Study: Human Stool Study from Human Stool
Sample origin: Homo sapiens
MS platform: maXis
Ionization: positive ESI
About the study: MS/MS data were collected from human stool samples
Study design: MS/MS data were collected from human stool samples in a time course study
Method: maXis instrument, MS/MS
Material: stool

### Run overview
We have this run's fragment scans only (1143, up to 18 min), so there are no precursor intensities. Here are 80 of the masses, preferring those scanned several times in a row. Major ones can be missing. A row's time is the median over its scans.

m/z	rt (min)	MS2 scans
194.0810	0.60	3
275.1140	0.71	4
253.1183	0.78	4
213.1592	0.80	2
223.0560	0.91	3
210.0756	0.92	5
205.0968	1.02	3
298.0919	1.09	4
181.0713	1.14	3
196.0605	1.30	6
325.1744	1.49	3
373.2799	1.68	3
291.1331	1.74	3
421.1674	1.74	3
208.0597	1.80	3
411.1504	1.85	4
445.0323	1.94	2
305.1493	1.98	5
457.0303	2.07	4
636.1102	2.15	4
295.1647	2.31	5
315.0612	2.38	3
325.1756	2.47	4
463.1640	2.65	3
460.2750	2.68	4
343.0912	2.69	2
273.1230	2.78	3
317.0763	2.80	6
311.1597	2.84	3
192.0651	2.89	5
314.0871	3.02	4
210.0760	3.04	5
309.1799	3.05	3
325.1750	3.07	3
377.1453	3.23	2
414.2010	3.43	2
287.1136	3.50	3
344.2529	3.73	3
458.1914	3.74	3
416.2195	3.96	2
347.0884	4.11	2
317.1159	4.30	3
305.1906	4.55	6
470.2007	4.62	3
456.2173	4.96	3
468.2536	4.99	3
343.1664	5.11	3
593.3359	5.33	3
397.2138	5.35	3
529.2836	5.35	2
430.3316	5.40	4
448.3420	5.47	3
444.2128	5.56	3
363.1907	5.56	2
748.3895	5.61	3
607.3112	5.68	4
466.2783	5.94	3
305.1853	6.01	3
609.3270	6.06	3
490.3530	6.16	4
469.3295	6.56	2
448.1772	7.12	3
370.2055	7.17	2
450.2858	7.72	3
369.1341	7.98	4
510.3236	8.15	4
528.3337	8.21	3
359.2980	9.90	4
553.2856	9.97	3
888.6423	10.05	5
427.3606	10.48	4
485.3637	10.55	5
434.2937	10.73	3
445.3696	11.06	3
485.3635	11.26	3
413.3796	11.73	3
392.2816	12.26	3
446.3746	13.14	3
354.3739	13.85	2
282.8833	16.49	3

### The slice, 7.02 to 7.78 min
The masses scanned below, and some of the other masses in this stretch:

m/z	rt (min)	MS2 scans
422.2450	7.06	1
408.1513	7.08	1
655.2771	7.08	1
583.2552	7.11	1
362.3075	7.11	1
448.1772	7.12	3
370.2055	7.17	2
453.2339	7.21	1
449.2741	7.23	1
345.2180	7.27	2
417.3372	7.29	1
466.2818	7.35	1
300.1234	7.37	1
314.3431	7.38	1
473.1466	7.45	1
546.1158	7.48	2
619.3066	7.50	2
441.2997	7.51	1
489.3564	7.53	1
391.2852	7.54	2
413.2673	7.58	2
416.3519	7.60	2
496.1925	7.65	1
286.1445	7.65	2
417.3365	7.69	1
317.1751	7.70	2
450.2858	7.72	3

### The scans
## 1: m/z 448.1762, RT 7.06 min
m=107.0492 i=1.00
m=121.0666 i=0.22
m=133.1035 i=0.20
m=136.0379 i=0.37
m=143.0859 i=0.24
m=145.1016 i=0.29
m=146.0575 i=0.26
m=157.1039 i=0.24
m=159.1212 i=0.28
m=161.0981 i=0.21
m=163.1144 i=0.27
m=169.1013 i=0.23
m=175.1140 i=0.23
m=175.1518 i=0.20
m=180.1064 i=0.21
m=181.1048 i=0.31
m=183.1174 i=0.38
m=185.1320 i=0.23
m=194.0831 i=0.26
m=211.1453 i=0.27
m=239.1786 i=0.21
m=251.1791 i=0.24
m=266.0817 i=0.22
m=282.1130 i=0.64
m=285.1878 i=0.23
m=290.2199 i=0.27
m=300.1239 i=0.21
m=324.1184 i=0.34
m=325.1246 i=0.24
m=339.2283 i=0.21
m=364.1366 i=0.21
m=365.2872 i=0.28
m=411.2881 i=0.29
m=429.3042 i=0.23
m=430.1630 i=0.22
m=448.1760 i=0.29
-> Ion formula C26H26NO6+; adduct and structure open. This scan alone may not settle the call.
Assigned peaks: 107.0492: C7H7O+ | 121.0666: C8H9O+ | 136.0379: C7H6NO2+ | 143.0859: C11H11+ | 145.1016: C11H13+ | 169.1013: C13H13+ | 183.1174: C14H15+ | 185.1320: C14H17+ | 194.0831: C10H12NO3+ | 266.0817: C16H12NO3+ (C10H14O3 lost) | 282.1130: C17H16NO3+ (C9H10O3 lost) | 300.1239: C17H18NO4+ (C9H8O2 lost) | 325.1246: C23H17O2+ (C3H9NO4 lost) | 364.1366: C25H18NO2+ | 430.1630: C26H24NO5+ (H2O lost) | 448.1760: C26H26NO6+ (precursor)

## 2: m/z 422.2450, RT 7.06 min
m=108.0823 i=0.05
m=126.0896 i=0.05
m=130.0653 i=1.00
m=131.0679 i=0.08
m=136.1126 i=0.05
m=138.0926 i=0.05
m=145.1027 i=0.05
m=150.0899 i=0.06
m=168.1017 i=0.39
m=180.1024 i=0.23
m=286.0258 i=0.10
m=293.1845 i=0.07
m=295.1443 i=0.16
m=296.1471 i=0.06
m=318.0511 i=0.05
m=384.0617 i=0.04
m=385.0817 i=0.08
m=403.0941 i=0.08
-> Ion formula probably C25H32N3O3+.
Assigned peaks: 108.0823: C7H10N+ | 126.0896: C7H12NO+ | 130.0653: C9H8N+ | 136.1126: C9H14N+ | 138.0926: C8H12NO+ | 145.1027: C11H13+ | 150.0899: C9H12NO+ | 168.1017: C9H14NO2+ | 180.1024: C10H14NO2+ | 293.1845: C16H25N2O3+ (C9H7N lost) | 295.1443: C18H19N2O2+ (C7H13NO lost)

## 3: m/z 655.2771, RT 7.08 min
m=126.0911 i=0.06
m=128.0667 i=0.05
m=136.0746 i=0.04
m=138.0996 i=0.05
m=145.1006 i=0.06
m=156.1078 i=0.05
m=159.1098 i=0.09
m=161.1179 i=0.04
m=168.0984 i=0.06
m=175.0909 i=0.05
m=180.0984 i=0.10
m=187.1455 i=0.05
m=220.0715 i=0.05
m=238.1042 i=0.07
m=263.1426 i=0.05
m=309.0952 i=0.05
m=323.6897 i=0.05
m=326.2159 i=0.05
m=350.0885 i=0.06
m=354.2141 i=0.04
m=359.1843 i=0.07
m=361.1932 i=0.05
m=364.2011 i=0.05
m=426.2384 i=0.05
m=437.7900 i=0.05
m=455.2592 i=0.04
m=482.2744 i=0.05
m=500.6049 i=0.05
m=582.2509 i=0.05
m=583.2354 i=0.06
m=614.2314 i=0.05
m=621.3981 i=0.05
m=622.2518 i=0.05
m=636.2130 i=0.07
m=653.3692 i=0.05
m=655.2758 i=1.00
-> Ion formula probably C34H40N4NaO8+. This ion alone may not settle the call.
Assigned peaks: 126.0911: C7H12NO+ | 138.0996: C5H13N3Na+ | 161.1179: C8H17O3+ | 655.2758: C34H40N4NaO8+ (precursor)

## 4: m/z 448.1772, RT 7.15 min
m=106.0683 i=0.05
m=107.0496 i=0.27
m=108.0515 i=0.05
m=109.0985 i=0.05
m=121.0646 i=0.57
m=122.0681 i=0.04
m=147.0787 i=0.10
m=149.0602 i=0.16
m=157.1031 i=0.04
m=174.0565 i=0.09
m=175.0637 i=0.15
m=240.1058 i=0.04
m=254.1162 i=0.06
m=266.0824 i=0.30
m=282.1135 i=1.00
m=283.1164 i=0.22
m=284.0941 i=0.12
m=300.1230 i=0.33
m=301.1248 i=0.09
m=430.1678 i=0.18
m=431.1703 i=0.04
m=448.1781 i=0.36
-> Likely formula C26H25NO6 ([M+H]+, ion C26H26NO6+).
Assigned peaks: 107.0496: C7H7O+ | 121.0646: C8H9O+ | 147.0787: C10H11O+ | 149.0602: C9H9O2+ | 174.0565: C10H8NO2+ | 254.1162: C16H16NO2+ (C10H10O4 lost) | 266.0824: C16H12NO3+ (C10H14O3 lost) | 282.1135: C17H16NO3+ (C9H10O3 lost) | 284.0941: C16H14NO4+ (C10H12O2 lost) | 300.1230: C17H18NO4+ (C9H8O2 lost) | 430.1678: C26H24NO5+ (H2O lost) | 448.1781: C26H26NO6+ (precursor)

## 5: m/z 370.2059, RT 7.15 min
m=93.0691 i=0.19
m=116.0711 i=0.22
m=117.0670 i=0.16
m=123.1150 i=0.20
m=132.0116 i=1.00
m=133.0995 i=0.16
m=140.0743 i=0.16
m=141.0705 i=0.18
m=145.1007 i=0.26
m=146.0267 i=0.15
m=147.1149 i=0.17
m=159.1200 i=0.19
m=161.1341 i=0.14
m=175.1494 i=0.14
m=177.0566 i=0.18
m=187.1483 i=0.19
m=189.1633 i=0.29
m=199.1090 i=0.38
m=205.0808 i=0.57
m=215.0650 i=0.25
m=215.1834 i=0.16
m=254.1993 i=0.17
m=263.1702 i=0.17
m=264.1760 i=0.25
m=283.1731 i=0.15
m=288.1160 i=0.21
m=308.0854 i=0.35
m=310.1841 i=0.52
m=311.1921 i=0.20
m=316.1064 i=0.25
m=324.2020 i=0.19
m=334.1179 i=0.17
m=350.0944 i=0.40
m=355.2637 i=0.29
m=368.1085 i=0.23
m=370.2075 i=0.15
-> Ion formula probably C19H32NO4S+. This scan alone may not settle the call.
Assigned peaks: 93.0691: C7H9+ | 116.0711: C5H10NO2+ | 123.1150: C9H15+ | 132.0116: C4H6NO2S+ | 133.0995: C10H13+ | 141.0705: C11H9+ | 145.1007: C11H13+ | 146.0267: C5H8NO2S+ | 147.1149: C11H15+ | 159.1200: C9H19S+ | 187.1483: C14H19+ (C5H13NO4S lost) | 189.1633: C14H21+ (C5H11NO4S lost) | 215.1834: C13H27S+ (C6H5NO4 lost) | 283.1731: C16H27O2S+ (C3H5NO2 lost) | 310.1841: C17H28NO2S+ (C2H4O2 lost) | 324.2020: C18H30NO2S+ (CH2O2 lost) | 370.2075: C19H32NO4S+ (precursor)

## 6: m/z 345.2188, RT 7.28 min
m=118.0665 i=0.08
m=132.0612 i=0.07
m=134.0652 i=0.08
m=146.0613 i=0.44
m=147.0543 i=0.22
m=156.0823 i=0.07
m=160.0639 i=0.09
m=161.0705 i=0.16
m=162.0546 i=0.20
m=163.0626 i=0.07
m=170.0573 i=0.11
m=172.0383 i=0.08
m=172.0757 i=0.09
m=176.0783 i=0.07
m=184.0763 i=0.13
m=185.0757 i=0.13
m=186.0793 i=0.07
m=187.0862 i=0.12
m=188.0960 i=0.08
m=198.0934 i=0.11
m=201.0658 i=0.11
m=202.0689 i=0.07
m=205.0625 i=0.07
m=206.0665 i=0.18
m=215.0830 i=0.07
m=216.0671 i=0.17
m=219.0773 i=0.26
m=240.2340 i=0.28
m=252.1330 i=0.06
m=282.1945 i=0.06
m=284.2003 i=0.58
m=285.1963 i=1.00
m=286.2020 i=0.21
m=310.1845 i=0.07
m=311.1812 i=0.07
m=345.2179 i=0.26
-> Ion formula probably C20H29N2O3+. This scan alone may not settle the call.
Assigned peaks: 118.0665: C8H8N+ | 146.0613: C9H8NO+ (C11H21NO2 lost) | 147.0543: C8H7N2O+ (C12H22O2 lost) | 156.0823: C11H10N+ (C9H19NO3 lost) | 161.0705: C9H9N2O+ (C11H20O2 lost) | 162.0546: C9H8NO2+ (C11H21NO lost) | 172.0383: C10H6NO2+ (C10H23NO lost) | 172.0757: C11H10NO+ (C9H19NO2 lost) | 184.0763: C12H10NO+ (C8H19NO2 lost) | 187.0862: C11H11N2O+ (C9H18O2 lost) | 198.0934: C13H12NO+ (C7H17NO2 lost) | 201.0658: C11H9N2O2+ (C9H20O lost) | 205.0625: C10H9N2O3+ (C10H20 lost) | 215.0830: C12H11N2O2+ (C8H18O lost) | 216.0671: C12H10NO3+ (C8H19N lost) | 219.0773: C11H11N2O3+ (C9H18 lost) | 284.2003: C19H26NO+ (CH3NO2 lost) | 285.1963: C18H25N2O+ (C2H4O2 lost) | 345.2179: C20H29N2O3+ (precursor)

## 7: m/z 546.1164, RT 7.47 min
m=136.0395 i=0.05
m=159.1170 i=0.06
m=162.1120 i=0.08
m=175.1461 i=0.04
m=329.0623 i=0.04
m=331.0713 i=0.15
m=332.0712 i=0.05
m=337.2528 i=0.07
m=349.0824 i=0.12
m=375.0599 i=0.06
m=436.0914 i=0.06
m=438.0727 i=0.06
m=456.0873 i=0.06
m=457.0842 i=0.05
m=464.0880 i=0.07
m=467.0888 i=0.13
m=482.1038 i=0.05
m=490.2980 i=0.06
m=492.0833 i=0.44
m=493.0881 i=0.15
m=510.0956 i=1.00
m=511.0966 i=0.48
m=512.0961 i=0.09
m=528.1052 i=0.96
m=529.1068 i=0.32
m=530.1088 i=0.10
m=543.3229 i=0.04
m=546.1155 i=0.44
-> Ion formula probably C27H20N3O10+. This scan alone may not settle the call.
Assigned peaks: 136.0395: C7H6NO2+ | 375.0599: C20H11N2O6+ (C7H9NO4 lost) | 436.0914: C25H14N3O5+ (C2H6O5 lost) | 457.0842: C21H17N2O10+ (C6H3N lost) | 464.0880: C26H14N3O6+ | 467.0888: C26H15N2O7+ (CH5NO3 lost) | 492.0833: C27H14N3O7+ (3 H2O lost) | 510.0956: C27H16N3O8+ (2 H2O lost) | 528.1052: C27H18N3O9+ (H2O lost) | 546.1155: C27H20N3O10+ (precursor)

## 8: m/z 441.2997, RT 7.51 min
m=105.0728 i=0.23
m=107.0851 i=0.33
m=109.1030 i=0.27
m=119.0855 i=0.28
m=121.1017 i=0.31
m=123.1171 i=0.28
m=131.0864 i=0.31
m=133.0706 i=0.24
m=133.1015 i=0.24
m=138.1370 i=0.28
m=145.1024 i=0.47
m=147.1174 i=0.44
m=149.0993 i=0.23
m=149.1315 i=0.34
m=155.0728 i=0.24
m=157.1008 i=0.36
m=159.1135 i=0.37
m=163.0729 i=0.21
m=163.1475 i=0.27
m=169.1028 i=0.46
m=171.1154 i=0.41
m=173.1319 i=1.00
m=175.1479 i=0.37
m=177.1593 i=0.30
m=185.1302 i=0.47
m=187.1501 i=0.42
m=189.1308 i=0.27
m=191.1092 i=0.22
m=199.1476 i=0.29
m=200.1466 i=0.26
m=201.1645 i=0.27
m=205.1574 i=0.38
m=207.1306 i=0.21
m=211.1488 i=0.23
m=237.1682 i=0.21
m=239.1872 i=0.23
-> Likely formula C28H40O4 ([M+H]+, ion C28H41O4+).
Assigned peaks: 107.0851: C8H11+ | 109.1030: C8H13+ | 119.0855: C9H11+ | 121.1017: C9H13+ | 123.1171: C9H15+ | 131.0864: C10H11+ | 133.1015: C10H13+ | 145.1024: C11H13+ | 147.1174: C11H15+ | 149.1315: C11H17+ | 157.1008: C12H13+ | 163.1475: C12H19+ | 169.1028: C13H13+ | 171.1154: C13H15+ | 173.1319: C13H17+ | 175.1479: C13H19+ | 185.1302: C14H17+ | 187.1501: C14H19+ | 199.1476: C15H19+ | 201.1645: C15H21+ | 205.1574: C14H21O+ | 211.1488: C16H19+

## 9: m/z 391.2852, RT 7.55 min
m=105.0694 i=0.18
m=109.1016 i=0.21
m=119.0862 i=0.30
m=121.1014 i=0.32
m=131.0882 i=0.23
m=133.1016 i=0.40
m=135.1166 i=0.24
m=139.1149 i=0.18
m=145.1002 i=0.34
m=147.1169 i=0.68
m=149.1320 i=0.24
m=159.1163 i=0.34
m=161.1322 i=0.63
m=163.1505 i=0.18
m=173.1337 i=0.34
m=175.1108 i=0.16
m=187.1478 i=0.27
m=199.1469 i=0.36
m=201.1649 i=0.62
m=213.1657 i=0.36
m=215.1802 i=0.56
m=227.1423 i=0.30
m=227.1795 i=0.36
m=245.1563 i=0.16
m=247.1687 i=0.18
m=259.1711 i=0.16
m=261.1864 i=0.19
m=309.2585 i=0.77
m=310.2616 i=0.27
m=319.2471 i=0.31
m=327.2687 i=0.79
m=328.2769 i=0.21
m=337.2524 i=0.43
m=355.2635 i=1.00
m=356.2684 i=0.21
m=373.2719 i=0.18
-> Likely formula C24H38O4 ([M+H]+, ion C24H39O4+).
Assigned peaks: 105.0694: C8H9+ | 109.1016: C8H13+ | 119.0862: C9H11+ | 121.1014: C9H13+ | 133.1016: C10H13+ | 135.1166: C10H15+ | 145.1002: C11H13+ | 147.1169: C11H15+ | 149.1320: C11H17+ | 159.1163: C12H15+ | 161.1322: C12H17+ | 173.1337: C13H17+ | 175.1108: C12H15O+ | 187.1478: C14H19+ | 199.1469: C15H19+ (C9H20O4 lost) | 201.1649: C15H21+ (C9H18O4 lost) | 213.1657: C16H21+ (C8H18O4 lost) | 215.1802: C16H23+ (C8H16O4 lost) | 227.1795: C17H23+ (C7H16O4 lost) | 245.1563: C16H21O2+ (C8H18O2 lost) | 247.1687: C16H23O2+ (C8H16O2 lost) | 259.1711: C17H23O2+ (C7H16O2 lost) | 261.1864: C17H25O2+ (C7H14O2 lost) | 309.2585: C23H33+ | 327.2687: C23H35O+ (CH2O2 + H2O lost) | 337.2524: C24H33O+ (3 H2O lost) | 355.2635: C24H35O2+ (2 H2O lost) | 373.2719: C24H37O3+ (H2O lost)

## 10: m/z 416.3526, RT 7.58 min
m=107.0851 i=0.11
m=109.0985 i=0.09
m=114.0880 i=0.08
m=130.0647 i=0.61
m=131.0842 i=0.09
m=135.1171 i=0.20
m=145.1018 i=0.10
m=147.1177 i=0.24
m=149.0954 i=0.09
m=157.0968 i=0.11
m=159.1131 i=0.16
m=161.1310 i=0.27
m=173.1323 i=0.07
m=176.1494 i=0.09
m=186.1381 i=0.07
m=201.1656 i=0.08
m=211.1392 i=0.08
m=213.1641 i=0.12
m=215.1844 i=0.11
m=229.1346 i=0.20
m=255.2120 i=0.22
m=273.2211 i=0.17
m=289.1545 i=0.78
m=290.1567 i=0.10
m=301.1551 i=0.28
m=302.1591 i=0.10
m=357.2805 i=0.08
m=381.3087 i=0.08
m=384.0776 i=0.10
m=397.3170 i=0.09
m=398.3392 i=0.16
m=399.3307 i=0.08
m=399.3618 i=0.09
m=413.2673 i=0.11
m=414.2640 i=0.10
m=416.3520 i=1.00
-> Ion formula probably C27H46NO2+.

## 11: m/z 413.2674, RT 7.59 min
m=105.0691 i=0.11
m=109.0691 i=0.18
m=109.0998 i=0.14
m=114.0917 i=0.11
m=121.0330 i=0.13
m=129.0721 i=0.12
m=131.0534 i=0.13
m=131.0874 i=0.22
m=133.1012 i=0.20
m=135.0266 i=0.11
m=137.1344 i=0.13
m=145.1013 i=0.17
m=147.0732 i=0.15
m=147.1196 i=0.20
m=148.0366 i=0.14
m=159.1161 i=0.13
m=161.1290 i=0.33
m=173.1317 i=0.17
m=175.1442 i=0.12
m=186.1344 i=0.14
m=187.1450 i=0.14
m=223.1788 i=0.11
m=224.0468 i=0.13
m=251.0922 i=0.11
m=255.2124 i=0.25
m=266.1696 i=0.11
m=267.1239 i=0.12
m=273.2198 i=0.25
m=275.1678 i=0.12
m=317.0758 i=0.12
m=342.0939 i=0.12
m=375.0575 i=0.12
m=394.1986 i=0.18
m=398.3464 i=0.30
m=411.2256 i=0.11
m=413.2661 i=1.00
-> Appears at about the same time as scan 9, and together they fit one molecule, C24H38O4, as [M+H]+ there and [M+Na]+ here. The ion is then C24H38NaO4+.

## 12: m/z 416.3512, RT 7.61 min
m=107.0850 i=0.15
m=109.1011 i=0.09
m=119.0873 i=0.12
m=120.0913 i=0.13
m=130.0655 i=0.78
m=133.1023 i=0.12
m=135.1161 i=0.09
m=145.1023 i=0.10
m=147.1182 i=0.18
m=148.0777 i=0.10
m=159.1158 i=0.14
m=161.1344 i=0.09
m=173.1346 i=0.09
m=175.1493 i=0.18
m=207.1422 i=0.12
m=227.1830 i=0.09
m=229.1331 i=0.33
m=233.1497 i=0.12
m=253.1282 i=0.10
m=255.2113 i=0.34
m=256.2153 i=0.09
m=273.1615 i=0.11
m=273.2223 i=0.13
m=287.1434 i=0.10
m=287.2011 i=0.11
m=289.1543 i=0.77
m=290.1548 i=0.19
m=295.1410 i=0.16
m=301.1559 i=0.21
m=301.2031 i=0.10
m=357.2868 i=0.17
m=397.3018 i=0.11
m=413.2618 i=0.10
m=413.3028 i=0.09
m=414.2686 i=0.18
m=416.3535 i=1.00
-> Ion formula probably C27H46NO2+.

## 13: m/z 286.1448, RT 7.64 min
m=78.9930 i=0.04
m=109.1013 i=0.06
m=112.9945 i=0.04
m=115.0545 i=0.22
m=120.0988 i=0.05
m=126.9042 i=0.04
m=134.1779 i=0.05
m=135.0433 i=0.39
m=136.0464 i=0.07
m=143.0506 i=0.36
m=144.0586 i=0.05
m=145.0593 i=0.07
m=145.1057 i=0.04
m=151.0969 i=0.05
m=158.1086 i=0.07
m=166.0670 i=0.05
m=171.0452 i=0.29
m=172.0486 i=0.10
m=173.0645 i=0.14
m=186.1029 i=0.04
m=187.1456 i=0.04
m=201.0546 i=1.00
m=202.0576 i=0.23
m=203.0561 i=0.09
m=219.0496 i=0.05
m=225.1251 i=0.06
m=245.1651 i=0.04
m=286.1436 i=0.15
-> Ion formula probably C17H20NO3+. This scan alone may not settle the call.
Assigned peaks: 109.1013: C8H13+ (C9H7NO3 lost) | 115.0545: C9H7+ (C8H13NO3 lost) | 135.0433: C8H7O2+ (C9H13NO lost) | 143.0506: C10H7O+ (C7H13NO2 lost) | 171.0452: C11H7O2+ (C6H13NO lost) | 201.0546: C12H9O3+ (C5H11N lost) | 225.1251: C16H17O+ (CH3NO2 lost) | 286.1436: C17H20NO3+ (precursor)

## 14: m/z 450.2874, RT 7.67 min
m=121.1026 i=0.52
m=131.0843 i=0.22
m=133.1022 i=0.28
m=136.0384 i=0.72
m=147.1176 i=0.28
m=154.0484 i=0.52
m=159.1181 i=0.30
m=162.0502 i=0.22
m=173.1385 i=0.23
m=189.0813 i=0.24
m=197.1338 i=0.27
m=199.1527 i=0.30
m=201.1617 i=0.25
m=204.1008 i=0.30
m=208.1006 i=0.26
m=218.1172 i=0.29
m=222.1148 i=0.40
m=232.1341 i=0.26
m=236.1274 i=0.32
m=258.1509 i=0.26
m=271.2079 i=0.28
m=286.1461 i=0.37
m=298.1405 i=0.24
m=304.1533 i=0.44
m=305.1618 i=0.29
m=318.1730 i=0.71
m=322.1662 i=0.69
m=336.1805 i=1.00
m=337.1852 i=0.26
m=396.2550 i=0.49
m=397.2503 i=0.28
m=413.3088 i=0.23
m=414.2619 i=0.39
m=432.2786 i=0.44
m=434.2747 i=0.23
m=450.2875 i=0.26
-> Ion formula probably C25H40NO6+.
Assigned peaks: 121.1026: C9H13+ | 131.0843: C10H11+ | 133.1022: C10H13+ | 136.0384: C7H6NO2+ | 147.1176: C11H15+ | 154.0484: C7H8NO3+ | 159.1181: C12H15+ | 197.1338: C15H17+ | 201.1617: C15H21+ | 204.1008: C12H14NO2+ | 218.1172: C13H16NO2+ | 222.1148: C12H16NO3+ | 232.1341: C14H18NO2+ | 236.1274: C13H18NO3+ | 258.1509: C16H20NO2+ (C9H20O4 lost) | 271.2079: C19H27O+ (C6H13NO5 lost) | 304.1533: C17H22NO4+ (C8H18O2 lost) | 318.1730: C18H24NO4+ (C7H16O2 lost) | 322.1662: C17H24NO5+ (C8H16O lost) | 336.1805: C18H26NO5+ (C7H14O lost) | 396.2550: C25H34NO3+ (3 H2O lost) | 414.2619: C25H36NO4+ (2 H2O lost) | 432.2786: C25H38NO5+ (H2O lost) | 450.2875: C25H40NO6+ (precursor)

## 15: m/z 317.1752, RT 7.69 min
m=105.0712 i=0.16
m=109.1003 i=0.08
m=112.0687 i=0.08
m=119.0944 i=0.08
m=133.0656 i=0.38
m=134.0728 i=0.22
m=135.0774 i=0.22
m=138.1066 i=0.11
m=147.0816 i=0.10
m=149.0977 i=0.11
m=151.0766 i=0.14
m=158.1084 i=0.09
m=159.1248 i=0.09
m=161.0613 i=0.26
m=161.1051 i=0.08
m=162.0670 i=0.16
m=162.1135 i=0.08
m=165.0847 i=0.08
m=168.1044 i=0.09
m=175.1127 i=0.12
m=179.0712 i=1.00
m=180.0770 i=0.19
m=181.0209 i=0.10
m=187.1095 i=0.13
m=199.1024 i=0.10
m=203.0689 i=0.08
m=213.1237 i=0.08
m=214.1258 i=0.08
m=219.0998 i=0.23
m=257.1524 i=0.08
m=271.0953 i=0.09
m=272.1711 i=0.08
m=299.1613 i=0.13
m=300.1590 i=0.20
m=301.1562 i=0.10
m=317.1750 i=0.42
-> Ion formula probably C19H25O4+.
Assigned peaks: 105.0712: C8H9+ | 109.1003: C8H13+ | 133.0656: C9H9O+ (C10H16O3 lost) | 147.0816: C10H11O+ (C9H14O3 lost) | 149.0977: C10H13O+ (C9H12O3 lost) | 151.0766: C9H11O2+ (C10H14O2 lost) | 161.0613: C10H9O2+ (C9H16O2 lost) | 175.1127: C12H15O+ (C7H10O3 lost) | 179.0712: C10H11O3+ (C9H14O lost) | 187.1095: C13H15O+ (C6H10O3 lost) | 203.0689: C12H11O3+ (C7H14O lost) | 219.0998: C13H15O3+ (C6H10O lost) | 257.1524: C17H21O2+ (C2H4O2 lost) | 299.1613: C19H23O3+ (H2O lost) | 317.1750: C19H25O4+ (precursor)

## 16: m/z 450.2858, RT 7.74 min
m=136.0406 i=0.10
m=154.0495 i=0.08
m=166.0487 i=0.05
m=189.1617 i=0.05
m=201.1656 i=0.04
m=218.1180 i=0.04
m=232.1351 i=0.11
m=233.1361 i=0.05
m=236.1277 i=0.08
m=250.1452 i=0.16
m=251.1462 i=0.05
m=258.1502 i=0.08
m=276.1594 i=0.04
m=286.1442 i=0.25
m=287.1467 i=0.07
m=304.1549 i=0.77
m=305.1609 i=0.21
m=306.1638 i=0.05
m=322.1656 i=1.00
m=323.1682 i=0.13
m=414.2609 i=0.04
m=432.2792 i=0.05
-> Ion formula probably C25H40NO6+. This scan alone may not settle the call.
Assigned peaks: 136.0406: C7H6NO2+ | 154.0495: C7H8NO3+ | 166.0487: C8H8NO3+ | 189.1617: C14H21+ | 201.1656: C15H21+ | 218.1180: C13H16NO2+ | 232.1351: C14H18NO2+ | 236.1277: C13H18NO3+ | 250.1452: C14H20NO3+ | 258.1502: C16H20NO2+ (C9H20O4 lost) | 276.1594: C16H22NO3+ (C9H18O3 lost) | 304.1549: C17H22NO4+ (C8H18O2 lost) | 322.1656: C17H24NO5+ (C8H16O lost) | 414.2609: C25H36NO4+ (2 H2O lost) | 432.2792: C25H38NO5+ (H2O lost)

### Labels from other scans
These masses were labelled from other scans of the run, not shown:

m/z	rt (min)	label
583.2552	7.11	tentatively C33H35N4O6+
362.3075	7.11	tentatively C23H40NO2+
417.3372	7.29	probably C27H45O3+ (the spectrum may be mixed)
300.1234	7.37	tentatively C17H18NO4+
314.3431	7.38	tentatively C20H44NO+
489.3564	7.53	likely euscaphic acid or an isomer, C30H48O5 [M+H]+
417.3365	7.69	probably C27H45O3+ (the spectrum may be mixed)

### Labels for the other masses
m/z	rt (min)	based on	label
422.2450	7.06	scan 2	tentatively C25H32N3O3+
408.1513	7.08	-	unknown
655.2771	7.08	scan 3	tentatively C34H40N4NaO8+
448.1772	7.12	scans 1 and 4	probably C26H25NO6 [M+H]+
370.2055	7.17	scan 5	tentatively C19H32NO4S+
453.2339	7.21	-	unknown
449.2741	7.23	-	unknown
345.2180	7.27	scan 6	tentatively C20H29N2O3+
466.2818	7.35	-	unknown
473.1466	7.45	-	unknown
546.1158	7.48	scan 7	tentatively C27H20N3O10+
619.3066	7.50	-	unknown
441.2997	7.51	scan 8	probably C28H40O4 [M+H]+
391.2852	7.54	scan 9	probably C24H38O4 [M+H]+
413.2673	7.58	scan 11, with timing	probably [M+Na]+ of the molecule that gives 391.2852 (C24H38O4)
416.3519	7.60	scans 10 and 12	tentatively C27H46NO2+
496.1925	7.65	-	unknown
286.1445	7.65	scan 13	tentatively C17H20NO3+
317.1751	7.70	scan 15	tentatively C19H25O4+
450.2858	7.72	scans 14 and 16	tentatively C25H40NO6+

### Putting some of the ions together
- At 7.54 min, 2 masses probably come from one molecule, C24H38O4: 391.2852 [M+H]+ and 413.2673 [M+Na]+.